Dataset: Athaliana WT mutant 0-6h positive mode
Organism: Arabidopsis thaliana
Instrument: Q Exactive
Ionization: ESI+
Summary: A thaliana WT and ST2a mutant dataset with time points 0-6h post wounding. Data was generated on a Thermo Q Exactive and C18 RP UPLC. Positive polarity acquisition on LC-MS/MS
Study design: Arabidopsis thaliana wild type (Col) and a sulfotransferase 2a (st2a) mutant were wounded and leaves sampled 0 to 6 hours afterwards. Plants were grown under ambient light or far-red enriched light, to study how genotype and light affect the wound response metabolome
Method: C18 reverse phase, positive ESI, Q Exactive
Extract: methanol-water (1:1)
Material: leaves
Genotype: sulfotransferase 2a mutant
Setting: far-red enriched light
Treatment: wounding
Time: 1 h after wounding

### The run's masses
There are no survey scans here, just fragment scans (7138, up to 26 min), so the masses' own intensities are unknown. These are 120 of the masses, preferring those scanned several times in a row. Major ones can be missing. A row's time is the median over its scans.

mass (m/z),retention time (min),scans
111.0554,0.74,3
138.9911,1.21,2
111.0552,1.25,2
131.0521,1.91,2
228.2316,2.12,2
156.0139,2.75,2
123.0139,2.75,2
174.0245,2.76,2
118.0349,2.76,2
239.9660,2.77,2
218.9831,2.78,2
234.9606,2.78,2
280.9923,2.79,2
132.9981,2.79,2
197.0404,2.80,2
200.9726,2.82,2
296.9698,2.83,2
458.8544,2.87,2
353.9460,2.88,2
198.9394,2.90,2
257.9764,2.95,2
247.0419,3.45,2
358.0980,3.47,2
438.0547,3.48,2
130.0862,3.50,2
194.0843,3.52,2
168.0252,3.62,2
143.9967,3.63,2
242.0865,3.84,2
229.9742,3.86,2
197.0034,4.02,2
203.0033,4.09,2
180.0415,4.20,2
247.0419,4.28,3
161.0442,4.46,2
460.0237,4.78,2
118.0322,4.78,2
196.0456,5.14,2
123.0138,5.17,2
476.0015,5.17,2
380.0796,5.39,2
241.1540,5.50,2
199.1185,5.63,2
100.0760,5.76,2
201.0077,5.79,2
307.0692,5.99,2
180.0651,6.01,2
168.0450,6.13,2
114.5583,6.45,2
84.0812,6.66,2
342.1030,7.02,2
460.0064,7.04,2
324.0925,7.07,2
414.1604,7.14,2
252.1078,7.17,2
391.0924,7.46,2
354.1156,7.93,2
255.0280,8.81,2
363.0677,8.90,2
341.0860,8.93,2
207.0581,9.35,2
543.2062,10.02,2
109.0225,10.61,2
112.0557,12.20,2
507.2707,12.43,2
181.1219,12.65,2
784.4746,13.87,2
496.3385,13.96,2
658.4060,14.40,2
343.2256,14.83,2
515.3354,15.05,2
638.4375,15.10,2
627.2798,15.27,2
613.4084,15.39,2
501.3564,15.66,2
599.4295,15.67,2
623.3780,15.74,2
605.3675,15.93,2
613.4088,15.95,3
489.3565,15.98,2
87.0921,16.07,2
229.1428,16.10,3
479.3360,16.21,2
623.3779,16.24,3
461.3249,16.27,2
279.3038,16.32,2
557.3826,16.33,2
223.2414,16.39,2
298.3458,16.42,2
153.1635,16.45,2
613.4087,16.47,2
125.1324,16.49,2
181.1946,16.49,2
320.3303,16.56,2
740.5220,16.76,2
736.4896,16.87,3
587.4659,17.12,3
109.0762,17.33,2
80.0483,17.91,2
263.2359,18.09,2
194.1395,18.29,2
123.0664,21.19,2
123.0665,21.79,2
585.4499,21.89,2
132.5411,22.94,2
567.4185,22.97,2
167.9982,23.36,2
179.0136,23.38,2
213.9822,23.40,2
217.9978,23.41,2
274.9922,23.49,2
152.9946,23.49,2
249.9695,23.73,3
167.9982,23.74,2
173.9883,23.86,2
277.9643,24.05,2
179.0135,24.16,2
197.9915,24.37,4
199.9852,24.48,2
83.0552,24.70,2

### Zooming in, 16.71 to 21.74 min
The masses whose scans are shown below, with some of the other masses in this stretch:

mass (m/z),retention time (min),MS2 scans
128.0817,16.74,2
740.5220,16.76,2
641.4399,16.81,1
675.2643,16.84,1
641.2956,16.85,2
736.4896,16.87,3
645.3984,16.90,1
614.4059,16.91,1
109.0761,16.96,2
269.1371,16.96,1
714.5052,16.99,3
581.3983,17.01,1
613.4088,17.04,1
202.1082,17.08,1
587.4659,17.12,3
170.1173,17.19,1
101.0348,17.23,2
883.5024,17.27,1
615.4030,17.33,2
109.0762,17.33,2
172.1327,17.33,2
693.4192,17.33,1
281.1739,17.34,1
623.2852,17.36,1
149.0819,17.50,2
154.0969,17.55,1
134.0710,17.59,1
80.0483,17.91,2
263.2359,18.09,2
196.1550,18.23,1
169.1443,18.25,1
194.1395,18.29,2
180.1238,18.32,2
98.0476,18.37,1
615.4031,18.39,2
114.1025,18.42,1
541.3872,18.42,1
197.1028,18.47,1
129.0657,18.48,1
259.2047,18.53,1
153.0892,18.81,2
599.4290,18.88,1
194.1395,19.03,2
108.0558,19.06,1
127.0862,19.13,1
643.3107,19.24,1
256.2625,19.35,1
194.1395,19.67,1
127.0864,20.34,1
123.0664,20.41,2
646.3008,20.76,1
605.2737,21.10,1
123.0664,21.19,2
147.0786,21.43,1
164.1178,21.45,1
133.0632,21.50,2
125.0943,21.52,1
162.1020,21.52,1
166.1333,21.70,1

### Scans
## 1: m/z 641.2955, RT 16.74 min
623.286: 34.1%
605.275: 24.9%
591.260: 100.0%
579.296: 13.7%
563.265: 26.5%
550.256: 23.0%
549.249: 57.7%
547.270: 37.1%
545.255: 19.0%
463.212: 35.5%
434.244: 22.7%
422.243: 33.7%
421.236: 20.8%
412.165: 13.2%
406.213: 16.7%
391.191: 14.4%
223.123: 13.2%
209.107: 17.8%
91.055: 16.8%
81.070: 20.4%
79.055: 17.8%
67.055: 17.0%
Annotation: Likely formula C36H40N4O7 ([M+H]+, ion C36H41N4O7+). (p = 0.92). Class: Tetrapyrroles and derivatives.
Assigned peaks:
- 67.055 = C5H7+
- 79.055 = C6H7+
- 81.070 = C6H9+
- 91.055 = C7H7+
- 209.107 = C14H13N2+
- 223.123 = C15H15N2+
- 391.191 = C25H27O4+
- 406.213 = C24H28N3O3+
- 412.165 = C22H24N2O6+•
- 421.236 = C25H31N3O3+•
- 422.243 = C22H34N2O6+•
- 434.244 = C26H32N3O3+
- 463.212 = C28H31O6+
- 550.256 = C30H36N3O7+
- 563.265 = C34H35N4O4+
- 591.260 = C35H35N4O5+
- 605.275 = C36H37N4O5+
- 623.286 = C36H39N4O6+

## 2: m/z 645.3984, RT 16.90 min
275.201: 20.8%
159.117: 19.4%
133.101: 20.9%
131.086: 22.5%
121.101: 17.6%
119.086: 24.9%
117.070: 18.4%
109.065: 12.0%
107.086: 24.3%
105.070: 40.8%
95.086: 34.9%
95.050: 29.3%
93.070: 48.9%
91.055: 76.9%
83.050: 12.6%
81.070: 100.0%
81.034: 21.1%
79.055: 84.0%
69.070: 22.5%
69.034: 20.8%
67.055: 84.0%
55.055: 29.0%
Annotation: Tentative composition C37H57O9+. Another ion of the same compound would help confirm this. (p = 0.87).
Assigned peaks:
- 55.055 = C4H7+
- 67.055 = C5H7+
- 69.034 = C4H5O+
- 69.070 = C5H9+
- 79.055 = C6H7+
- 81.034 = C5H5O+
- 81.070 = C6H9+
- 83.050 = C5H7O+
- 91.055 = C7H7+
- 93.070 = C7H9+
- 95.050 = C6H7O+
- 95.086 = C7H11+
- 105.070 = C8H9+
- 107.086 = C8H11+
- 109.065 = C7H9O+
- 117.070 = C9H9+
- 119.086 = C9H11+
- 121.101 = C9H13+
- 131.086 = C10H11+
- 133.101 = C10H13+
- 159.117 = C12H15+
- 275.201 = C18H27O2+

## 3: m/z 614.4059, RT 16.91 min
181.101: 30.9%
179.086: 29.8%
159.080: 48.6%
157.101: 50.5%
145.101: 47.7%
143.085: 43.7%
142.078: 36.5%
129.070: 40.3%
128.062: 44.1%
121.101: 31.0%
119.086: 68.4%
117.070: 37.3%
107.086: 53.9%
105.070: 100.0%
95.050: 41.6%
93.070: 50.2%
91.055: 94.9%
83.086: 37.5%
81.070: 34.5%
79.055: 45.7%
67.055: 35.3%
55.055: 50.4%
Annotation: By mass alone: 145.101 C11H13+, 129.070 C10H9+, 121.101 C9H13+, 119.086 C9H11+, 117.070 C9H9+, 107.086 C8H11+, 105.070 C8H9+, 95.050 C6H7O+, 93.070 C7H9+, 91.055 C7H7+, 83.086 C6H11+, 81.070 C6H9+, 79.055 C6H7+, 67.055 C5H7+, 55.055 C4H7+. Commonly read as 91.055 (benzyl or tropylium), though other structures fit. Formula: undetermined. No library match.

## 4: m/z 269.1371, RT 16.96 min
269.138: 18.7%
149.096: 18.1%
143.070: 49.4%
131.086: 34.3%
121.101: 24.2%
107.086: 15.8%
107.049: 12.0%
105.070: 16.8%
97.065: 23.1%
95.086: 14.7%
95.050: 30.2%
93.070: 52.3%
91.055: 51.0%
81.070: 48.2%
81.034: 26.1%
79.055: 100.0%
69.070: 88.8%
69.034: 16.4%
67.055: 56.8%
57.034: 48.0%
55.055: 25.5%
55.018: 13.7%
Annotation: Likely formula C14H20O5 ([M+H]+, ion C14H21O5+). (p = 0.80).
Assigned peaks:
- 55.018 = C3H3O+
- 55.055 = C4H7+
- 57.034 = C3H5O+
- 67.055 = C5H7+
- 69.034 = C4H5O+
- 69.070 = C5H9+
- 79.055 = C6H7+
- 81.034 = C5H5O+
- 81.070 = C6H9+
- 91.055 = C7H7+
- 93.070 = C7H9+
- 95.050 = C6H7O+
- 95.086 = C7H11+
- 97.065 = C6H9O+
- 105.070 = C8H9+
- 107.049 = C7H7O+
- 107.086 = C8H11+
- 121.101 = C9H13+
- 131.086 = C10H11+
- 143.070 = C7H11O3+
- 149.096 = C10H13O+
- 269.138 = precursor

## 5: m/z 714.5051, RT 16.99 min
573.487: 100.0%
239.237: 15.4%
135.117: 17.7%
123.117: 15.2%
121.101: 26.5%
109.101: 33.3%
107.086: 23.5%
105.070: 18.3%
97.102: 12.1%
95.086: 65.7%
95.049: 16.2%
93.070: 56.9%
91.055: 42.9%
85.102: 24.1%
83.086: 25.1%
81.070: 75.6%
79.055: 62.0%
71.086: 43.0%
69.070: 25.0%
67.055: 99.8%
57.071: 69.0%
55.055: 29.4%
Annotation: Composition C39H73NO8P+; not identified further. (p = 1.00). Class: Glycerophospholipids.
Assigned peaks:
- 55.055 = C4H7+
- 57.071 = C4H9+
- 67.055 = C5H7+
- 69.070 = C5H9+
- 71.086 = C5H11+
- 79.055 = C6H7+
- 81.070 = C6H9+
- 83.086 = C6H11+
- 85.102 = C6H13+
- 91.055 = C7H7+
- 93.070 = C7H9+
- 95.049 = C6H7O+
- 95.086 = C7H11+
- 97.102 = C7H13+
- 105.070 = C8H9+
- 107.086 = C8H11+
- 109.101 = C8H13+
- 121.101 = C9H13+
- 123.117 = C9H15+
- 135.117 = C10H15+
- 239.237 = C16H31O+

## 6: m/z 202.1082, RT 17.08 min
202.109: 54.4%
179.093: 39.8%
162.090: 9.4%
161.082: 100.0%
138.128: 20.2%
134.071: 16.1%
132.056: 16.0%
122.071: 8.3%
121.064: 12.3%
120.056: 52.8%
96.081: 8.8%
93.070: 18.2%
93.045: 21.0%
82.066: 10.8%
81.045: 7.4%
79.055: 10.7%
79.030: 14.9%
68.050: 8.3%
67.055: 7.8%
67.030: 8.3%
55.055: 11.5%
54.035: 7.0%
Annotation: Tentative composition C10H12N5+. (p = 0.82).
Assigned peaks:
- 54.035 = C3H4N+
- 55.055 = C4H7+
- 67.030 = C3H3N2+
- 67.055 = C5H7+
- 68.050 = C4H6N+
- 79.030 = C4H3N2+
- 79.055 = C6H7+
- 81.045 = C4H5N2+
- 82.066 = C5H8N+
- 93.045 = C5H5N2+
- 93.070 = C7H9+
- 96.081 = C6H10N+
- 120.056 = C6H6N3+
- 121.064 = C6H7N3+•
- 122.071 = C6H8N3+
- 132.056 = C7H6N3+
- 134.071 = C7H8N3+
- 161.082 = C8H9N4+
- 202.109 = precursor

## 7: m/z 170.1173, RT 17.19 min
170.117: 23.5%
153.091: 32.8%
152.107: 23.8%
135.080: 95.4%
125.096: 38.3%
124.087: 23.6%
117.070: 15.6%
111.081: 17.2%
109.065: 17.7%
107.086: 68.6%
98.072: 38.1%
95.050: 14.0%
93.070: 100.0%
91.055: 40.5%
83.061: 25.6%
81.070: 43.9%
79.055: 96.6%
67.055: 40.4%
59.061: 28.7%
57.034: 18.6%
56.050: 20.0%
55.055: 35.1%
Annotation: Composition C9H16NO2+; not identified further. (p = 1.00).
Assigned peaks:
- 55.055 = C4H7+
- 56.050 = C3H6N+
- 57.034 = C3H5O+
- 67.055 = C5H7+
- 79.055 = C6H7+
- 81.070 = C6H9+
- 91.055 = C7H7+
- 93.070 = C7H9+
- 95.050 = C6H7O+
- 107.086 = C8H11+
- 109.065 = C7H9O+
- 111.081 = C7H11O+
- 117.070 = C9H9+
- 125.096 = C8H13O+
- 135.080 = C9H11O+
- 152.107 = C9H14NO+
- 153.091 = C9H13O2+
- 170.117 = precursor

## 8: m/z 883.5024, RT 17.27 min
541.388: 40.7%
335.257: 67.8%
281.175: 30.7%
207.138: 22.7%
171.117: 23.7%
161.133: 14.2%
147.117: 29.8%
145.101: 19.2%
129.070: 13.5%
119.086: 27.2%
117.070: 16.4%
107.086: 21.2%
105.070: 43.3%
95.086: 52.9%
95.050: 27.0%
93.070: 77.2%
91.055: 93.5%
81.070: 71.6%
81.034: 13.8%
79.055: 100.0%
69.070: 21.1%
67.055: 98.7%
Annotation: Tentative composition C46H75O16+. (p = 0.63).
Assigned peaks:
- 67.055 = C5H7+
- 69.070 = C5H9+
- 79.055 = C6H7+
- 81.034 = C5H5O+
- 81.070 = C6H9+
- 91.055 = C7H7+
- 93.070 = C7H9+
- 95.050 = C6H7O+
- 95.086 = C7H11+
- 105.070 = C8H9+
- 107.086 = C8H11+
- 117.070 = C9H9+
- 119.086 = C9H11+
- 129.070 = C10H9+
- 145.101 = C11H13+
- 147.117 = C11H15+
- 161.133 = C12H17+
- 171.117 = C13H15+
- 207.138 = C13H19O2+
- 281.175 = C16H25O4+

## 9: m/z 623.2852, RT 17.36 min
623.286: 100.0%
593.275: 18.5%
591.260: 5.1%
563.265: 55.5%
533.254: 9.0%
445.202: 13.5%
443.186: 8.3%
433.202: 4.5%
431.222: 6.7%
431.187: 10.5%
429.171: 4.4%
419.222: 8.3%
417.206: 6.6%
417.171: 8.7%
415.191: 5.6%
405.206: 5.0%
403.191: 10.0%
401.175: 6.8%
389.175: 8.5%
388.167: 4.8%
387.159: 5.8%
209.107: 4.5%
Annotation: Likely formula C36H38N4O6 ([M+H]+, ion C36H39N4O6+). (p = 0.96). Class: Tetrapyrroles and derivatives.
Chance of each structure for C36H38N4O6 [M+H]+:
- COC(=O)CCC1=C(C)c2cc3[nH]c(cc4nc(cc5[nH]c(cc1n2)c(CCC(=O)OC)c5C)C(C1CO1)=C4C)c(C1CO1)c3C: 0.15
- something else: 0.85
Assigned peaks:
- 209.107 = C14H13N2+
- 387.159 = C25H23O4+
- 388.167 = C23H22N3O3+
- 389.175 = C25H25O4+
- 401.175 = C26H25O4+
- 403.191 = C26H27O4+
- 405.206 = C26H29O4+
- 415.191 = C27H27O4+
- 419.222 = C27H31O4+
- 433.202 = C27H29O5+
- 443.186 = C28H27O5+
- 445.202 = C28H29O5+
- 591.260 = C35H35N4O5+
- 623.286 = precursor

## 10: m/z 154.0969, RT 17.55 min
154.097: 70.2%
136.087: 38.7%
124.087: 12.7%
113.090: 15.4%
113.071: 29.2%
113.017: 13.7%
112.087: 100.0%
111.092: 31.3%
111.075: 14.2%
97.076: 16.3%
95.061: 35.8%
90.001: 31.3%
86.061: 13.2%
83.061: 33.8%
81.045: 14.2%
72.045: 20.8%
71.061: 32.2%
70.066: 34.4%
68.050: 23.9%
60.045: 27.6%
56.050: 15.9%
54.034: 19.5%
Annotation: Likely formula C7H11N3O ([M+H]+, ion C7H12N3O+). (p = 0.82).
Assigned peaks:
- 54.034 = C3H4N+
- 56.050 = C3H6N+
- 60.045 = C2H6NO+
- 68.050 = C4H6N+
- 70.066 = C4H8N+
- 71.061 = C3H7N2+
- 72.045 = C3H6NO+
- 81.045 = C4H5N2+
- 83.061 = C4H7N2+
- 86.061 = C4H8NO+
- 95.061 = C5H7N2+
- 97.076 = C5H9N2+
- 111.092 = C6H11N2+
- 112.087 = C5H10N3+
- 113.071 = C5H9N2O+
- 124.087 = C6H10N3+
- 136.087 = C7H10N3+
- 154.097 = precursor

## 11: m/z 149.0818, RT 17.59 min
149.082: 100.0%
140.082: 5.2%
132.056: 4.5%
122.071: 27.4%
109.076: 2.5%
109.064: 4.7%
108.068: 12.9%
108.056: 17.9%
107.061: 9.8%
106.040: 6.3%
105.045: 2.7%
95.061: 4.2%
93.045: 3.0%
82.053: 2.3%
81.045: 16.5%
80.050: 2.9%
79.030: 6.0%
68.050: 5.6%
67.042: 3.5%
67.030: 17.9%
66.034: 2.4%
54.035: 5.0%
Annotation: Composition C7H9N4+; not identified further. (p = 1.00).
Assigned peaks:
- 54.035 = C3H4N+
- 66.034 = C4H4N+
- 67.030 = C3H3N2+
- 68.050 = C4H6N+
- 79.030 = C4H3N2+
- 80.050 = C5H6N+
- 81.045 = C4H5N2+
- 93.045 = C5H5N2+
- 95.061 = C5H7N2+
- 105.045 = C6H5N2+
- 106.040 = C5H4N3+
- 107.061 = C6H7N2+
- 108.056 = C5H6N3+
- 108.068 = C6H8N2+•
- 109.064 = C5H7N3+•
- 109.076 = C6H9N2+
- 122.071 = C6H8N3+
- 132.056 = C7H6N3+
- 149.082 = precursor

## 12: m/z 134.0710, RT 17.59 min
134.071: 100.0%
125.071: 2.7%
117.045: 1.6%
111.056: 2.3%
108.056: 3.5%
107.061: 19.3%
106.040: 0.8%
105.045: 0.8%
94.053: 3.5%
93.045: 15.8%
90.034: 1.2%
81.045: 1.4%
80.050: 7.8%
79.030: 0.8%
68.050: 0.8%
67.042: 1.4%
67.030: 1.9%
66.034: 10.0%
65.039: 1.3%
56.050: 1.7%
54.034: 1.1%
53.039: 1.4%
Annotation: Composition C7H8N3+; not identified further. (p = 1.00).
Assigned peaks:
- 53.039 = C4H5+
- 54.034 = C3H4N+
- 56.050 = C3H6N+
- 65.039 = C5H5+
- 66.034 = C4H4N+
- 67.030 = C3H3N2+
- 68.050 = C4H6N+
- 79.030 = C4H3N2+
- 80.050 = C5H6N+
- 81.045 = C4H5N2+
- 90.034 = C6H4N+
- 93.045 = C5H5N2+
- 94.053 = C5H6N2+•
- 105.045 = C6H5N2+
- 106.040 = C5H4N3+
- 107.061 = C6H7N2+
- 108.056 = C5H6N3+
- 117.045 = C7H5N2+
- 134.071 = precursor

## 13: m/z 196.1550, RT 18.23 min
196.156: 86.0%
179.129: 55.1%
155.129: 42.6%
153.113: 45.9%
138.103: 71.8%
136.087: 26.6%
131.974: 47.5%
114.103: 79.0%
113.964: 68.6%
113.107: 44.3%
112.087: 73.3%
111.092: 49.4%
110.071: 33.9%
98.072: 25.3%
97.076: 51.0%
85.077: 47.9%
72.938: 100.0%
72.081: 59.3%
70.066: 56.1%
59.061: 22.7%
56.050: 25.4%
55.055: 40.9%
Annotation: Composition C9H18N5+; not identified further. Another ion of the same compound would help confirm this. (p = 0.97).
Assigned peaks:
- 55.055 = C4H7+
- 56.050 = C3H6N+
- 59.061 = C2H7N2+
- 70.066 = C4H8N+
- 72.081 = C4H10N+
- 85.077 = C4H9N2+
- 97.076 = C5H9N2+
- 98.072 = C4H8N3+
- 110.071 = C5H8N3+
- 111.092 = C6H11N2+
- 112.087 = C5H10N3+
- 113.107 = C6H13N2+
- 114.103 = C5H12N3+
- 136.087 = C7H10N3+
- 138.103 = C7H12N3+
- 153.113 = C7H13N4+
- 155.129 = C7H15N4+
- 179.129 = C9H15N4+
- 196.156 = precursor

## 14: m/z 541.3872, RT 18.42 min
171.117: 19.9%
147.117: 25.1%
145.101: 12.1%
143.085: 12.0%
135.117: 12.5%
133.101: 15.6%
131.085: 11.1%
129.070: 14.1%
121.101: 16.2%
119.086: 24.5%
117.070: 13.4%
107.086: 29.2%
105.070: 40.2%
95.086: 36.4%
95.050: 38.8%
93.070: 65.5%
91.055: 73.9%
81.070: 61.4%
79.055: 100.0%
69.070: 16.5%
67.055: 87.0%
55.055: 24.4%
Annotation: Composition C34H53O5+; not identified further. (p = 0.98).
Assigned peaks:
- 55.055 = C4H7+
- 67.055 = C5H7+
- 69.070 = C5H9+
- 79.055 = C6H7+
- 81.070 = C6H9+
- 91.055 = C7H7+
- 93.070 = C7H9+
- 95.050 = C6H7O+
- 95.086 = C7H11+
- 105.070 = C8H9+
- 107.086 = C8H11+
- 117.070 = C9H9+
- 119.086 = C9H11+
- 121.101 = C9H13+
- 129.070 = C10H9+
- 131.085 = C10H11+
- 133.101 = C10H13+
- 135.117 = C10H15+
- 143.085 = C11H11+
- 145.101 = C11H13+
- 147.117 = C11H15+
- 171.117 = C13H15+

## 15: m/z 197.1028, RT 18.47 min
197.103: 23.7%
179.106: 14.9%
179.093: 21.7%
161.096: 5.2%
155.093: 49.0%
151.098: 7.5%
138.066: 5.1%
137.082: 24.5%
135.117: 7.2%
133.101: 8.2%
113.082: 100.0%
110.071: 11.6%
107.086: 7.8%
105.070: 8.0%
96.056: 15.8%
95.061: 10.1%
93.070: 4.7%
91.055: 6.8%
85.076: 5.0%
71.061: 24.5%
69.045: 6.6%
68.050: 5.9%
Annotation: Likely formula C8H12N4O2 ([M+H]+, ion C8H13N4O2+). (p = 0.80).
Assigned peaks:
- 68.050 = C4H6N+
- 69.045 = C3H5N2+
- 71.061 = C3H7N2+
- 85.076 = C4H9N2+
- 95.061 = C5H7N2+
- 96.056 = C4H6N3+
- 110.071 = C5H8N3+
- 113.082 = C4H9N4+
- 137.082 = C6H9N4+
- 138.066 = C6H8N3O+
- 151.098 = C7H11N4+
- 155.093 = C6H11N4O+
- 179.093 = C8H11N4O+
- 197.103 = precursor

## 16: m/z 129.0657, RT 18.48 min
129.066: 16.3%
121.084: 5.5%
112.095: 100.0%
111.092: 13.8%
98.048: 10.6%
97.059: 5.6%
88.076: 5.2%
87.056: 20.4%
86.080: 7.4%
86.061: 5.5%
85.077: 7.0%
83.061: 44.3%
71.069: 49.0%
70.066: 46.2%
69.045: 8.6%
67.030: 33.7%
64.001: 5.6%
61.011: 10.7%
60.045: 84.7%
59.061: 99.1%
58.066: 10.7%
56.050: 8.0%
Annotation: Composition C5H9N2O2+; not identified further. (p = 0.99).
Assigned peaks:
- 56.050 = C3H6N+
- 58.066 = C3H8N+
- 59.061 = C2H7N2+
- 60.045 = C2H6NO+
- 67.030 = C3H3N2+
- 69.045 = C3H5N2+
- 70.066 = C4H8N+
- 83.061 = C4H7N2+
- 85.077 = C4H9N2+
- 86.061 = C4H8NO+
- 87.056 = C3H7N2O+
- 129.066 = precursor

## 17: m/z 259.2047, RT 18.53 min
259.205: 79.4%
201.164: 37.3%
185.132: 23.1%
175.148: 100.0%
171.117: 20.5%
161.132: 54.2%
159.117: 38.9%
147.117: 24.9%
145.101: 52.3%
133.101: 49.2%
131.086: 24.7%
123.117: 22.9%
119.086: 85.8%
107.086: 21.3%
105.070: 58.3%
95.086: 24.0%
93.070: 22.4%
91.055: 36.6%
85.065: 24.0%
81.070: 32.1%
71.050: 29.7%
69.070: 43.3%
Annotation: Composition C18H27O+; not identified further. (p = 1.00). Class: Prenol lipids.
Assigned peaks:
- 69.070 = C5H9+
- 71.050 = C4H7O+
- 81.070 = C6H9+
- 85.065 = C5H9O+
- 91.055 = C7H7+
- 93.070 = C7H9+
- 95.086 = C7H11+
- 105.070 = C8H9+
- 107.086 = C8H11+
- 119.086 = C9H11+
- 123.117 = C9H15+
- 131.086 = C10H11+
- 133.101 = C10H13+
- 145.101 = C11H13+
- 147.117 = C11H15+
- 159.117 = C12H15+
- 161.132 = C12H17+
- 171.117 = C13H15+
- 175.148 = C13H19+
- 185.132 = C14H17+
- 201.164 = C15H21+
- 259.205 = precursor

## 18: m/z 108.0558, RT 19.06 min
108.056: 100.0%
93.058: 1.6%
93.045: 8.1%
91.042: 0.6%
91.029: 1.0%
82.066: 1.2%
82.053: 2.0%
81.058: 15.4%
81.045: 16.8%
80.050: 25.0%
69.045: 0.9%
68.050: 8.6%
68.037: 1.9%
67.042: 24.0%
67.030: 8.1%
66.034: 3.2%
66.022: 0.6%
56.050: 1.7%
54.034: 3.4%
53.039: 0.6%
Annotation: Composition C5H6N3+; not identified further. (p = 0.96).
Assigned peaks:
- 54.034 = C3H4N+
- 66.034 = C4H4N+
- 67.030 = C3H3N2+
- 68.050 = C4H6N+
- 81.045 = C4H5N2+
- 91.029 = C5H3N2+
- 108.056 = precursor

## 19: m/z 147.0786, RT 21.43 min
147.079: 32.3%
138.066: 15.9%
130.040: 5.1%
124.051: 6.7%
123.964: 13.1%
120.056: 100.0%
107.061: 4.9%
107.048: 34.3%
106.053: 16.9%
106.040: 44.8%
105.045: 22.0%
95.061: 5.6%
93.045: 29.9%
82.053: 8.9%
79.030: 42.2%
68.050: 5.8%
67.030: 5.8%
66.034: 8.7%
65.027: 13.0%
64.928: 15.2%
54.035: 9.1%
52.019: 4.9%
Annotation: By mass alone: 120.056 C6H6N3+, 106.040 C5H4N3+, 105.045 C6H5N2+, 95.061 C5H7N2+, 93.045 C5H5N2+, 79.030 C4H3N2+, 68.050 C4H6N+, 54.035 C3H4N+. Formula: undetermined. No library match.

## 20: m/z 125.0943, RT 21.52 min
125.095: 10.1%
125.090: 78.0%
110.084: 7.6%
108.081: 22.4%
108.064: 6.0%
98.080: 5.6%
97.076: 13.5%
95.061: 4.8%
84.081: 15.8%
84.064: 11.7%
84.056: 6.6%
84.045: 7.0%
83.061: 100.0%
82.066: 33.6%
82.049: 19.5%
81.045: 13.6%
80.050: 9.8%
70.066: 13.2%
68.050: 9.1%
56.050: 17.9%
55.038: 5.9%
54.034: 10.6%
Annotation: By mass alone: 97.076 C5H9N2+, 84.081 C5H10N+, 84.056 C3H6N3+, 83.061 C4H7N2+, 82.066 C5H8N+, 81.045 C4H5N2+, 80.050 C5H6N+, 70.066 C4H8N+, 68.050 C4H6N+, 56.050 C3H6N+, 54.034 C3H4N+. Commonly read as 84.081 (lysine or pipecolate immonium), though other structures fit. Formula: undetermined. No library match.

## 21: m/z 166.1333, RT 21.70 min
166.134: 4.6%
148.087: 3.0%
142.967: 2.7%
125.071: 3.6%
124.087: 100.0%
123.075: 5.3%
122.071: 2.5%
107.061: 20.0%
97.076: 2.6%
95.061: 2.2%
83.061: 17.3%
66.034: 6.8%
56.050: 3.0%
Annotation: Likely formula C9H15N3 ([M+H]+, ion C9H16N3+). (p = 0.97).
Assigned peaks:
- 66.034 = C4H4N+
- 83.061 = C4H7N2+
- 107.061 = C6H7N2+
- 124.087 = C6H10N3+
- 166.134 = precursor

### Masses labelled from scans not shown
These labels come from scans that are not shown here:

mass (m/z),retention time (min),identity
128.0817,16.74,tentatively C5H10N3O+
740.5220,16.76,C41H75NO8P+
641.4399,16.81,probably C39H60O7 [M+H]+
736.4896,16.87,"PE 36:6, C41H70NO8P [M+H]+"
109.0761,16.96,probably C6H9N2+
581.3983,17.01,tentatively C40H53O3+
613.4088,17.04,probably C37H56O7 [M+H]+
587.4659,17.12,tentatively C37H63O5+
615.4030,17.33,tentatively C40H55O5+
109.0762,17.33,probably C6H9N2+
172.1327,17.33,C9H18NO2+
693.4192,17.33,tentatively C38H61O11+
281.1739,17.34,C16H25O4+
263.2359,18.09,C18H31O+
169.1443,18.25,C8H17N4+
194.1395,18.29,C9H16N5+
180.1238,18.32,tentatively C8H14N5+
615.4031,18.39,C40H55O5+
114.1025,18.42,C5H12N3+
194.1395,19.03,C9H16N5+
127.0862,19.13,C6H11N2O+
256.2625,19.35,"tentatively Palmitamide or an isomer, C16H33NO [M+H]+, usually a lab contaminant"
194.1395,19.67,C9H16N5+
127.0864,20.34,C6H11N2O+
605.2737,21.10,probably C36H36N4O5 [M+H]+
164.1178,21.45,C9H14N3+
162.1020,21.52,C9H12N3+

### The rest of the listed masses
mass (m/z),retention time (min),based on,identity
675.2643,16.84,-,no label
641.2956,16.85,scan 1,probably C36H40N4O7 [M+H]+
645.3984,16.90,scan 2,tentatively C37H57O9+
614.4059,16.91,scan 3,no label
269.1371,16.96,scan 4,probably C14H20O5 [M+H]+
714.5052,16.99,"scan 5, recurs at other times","C39H73NO8P+ (perhaps background, or a peak's tail)"
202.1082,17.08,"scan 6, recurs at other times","tentatively C10H12N5+ (perhaps background, or a peak's tail)"
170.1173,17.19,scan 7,C9H16NO2+
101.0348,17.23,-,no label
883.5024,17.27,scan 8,tentatively C46H75O16+
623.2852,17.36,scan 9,probably C36H38N4O6 [M+H]+
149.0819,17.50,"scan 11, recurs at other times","C7H9N4+ (perhaps background, or a peak's tail)"
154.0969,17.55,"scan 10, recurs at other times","probably C7H11N3O [M+H]+ (perhaps background, or a peak's tail)"
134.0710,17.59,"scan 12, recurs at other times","C7H8N3+ (perhaps background, or a peak's tail)"
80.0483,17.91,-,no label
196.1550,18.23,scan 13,probably C9H18N5+
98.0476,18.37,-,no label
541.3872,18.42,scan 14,C34H53O5+
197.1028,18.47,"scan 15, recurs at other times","probably C8H12N4O2 [M+H]+ (perhaps background, or a peak's tail)"
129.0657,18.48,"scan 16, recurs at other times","C5H9N2O2+ (perhaps background, or a peak's tail)"
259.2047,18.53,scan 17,C18H27O+
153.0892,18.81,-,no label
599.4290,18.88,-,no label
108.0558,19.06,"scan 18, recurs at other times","C5H6N3+ (perhaps background, or a peak's tail)"
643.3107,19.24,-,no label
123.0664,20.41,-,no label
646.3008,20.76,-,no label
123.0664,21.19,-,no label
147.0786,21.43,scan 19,no label
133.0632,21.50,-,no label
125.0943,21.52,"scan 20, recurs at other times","no label (perhaps background, or a peak's tail)"
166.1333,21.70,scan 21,probably C9H15N3 [M+H]+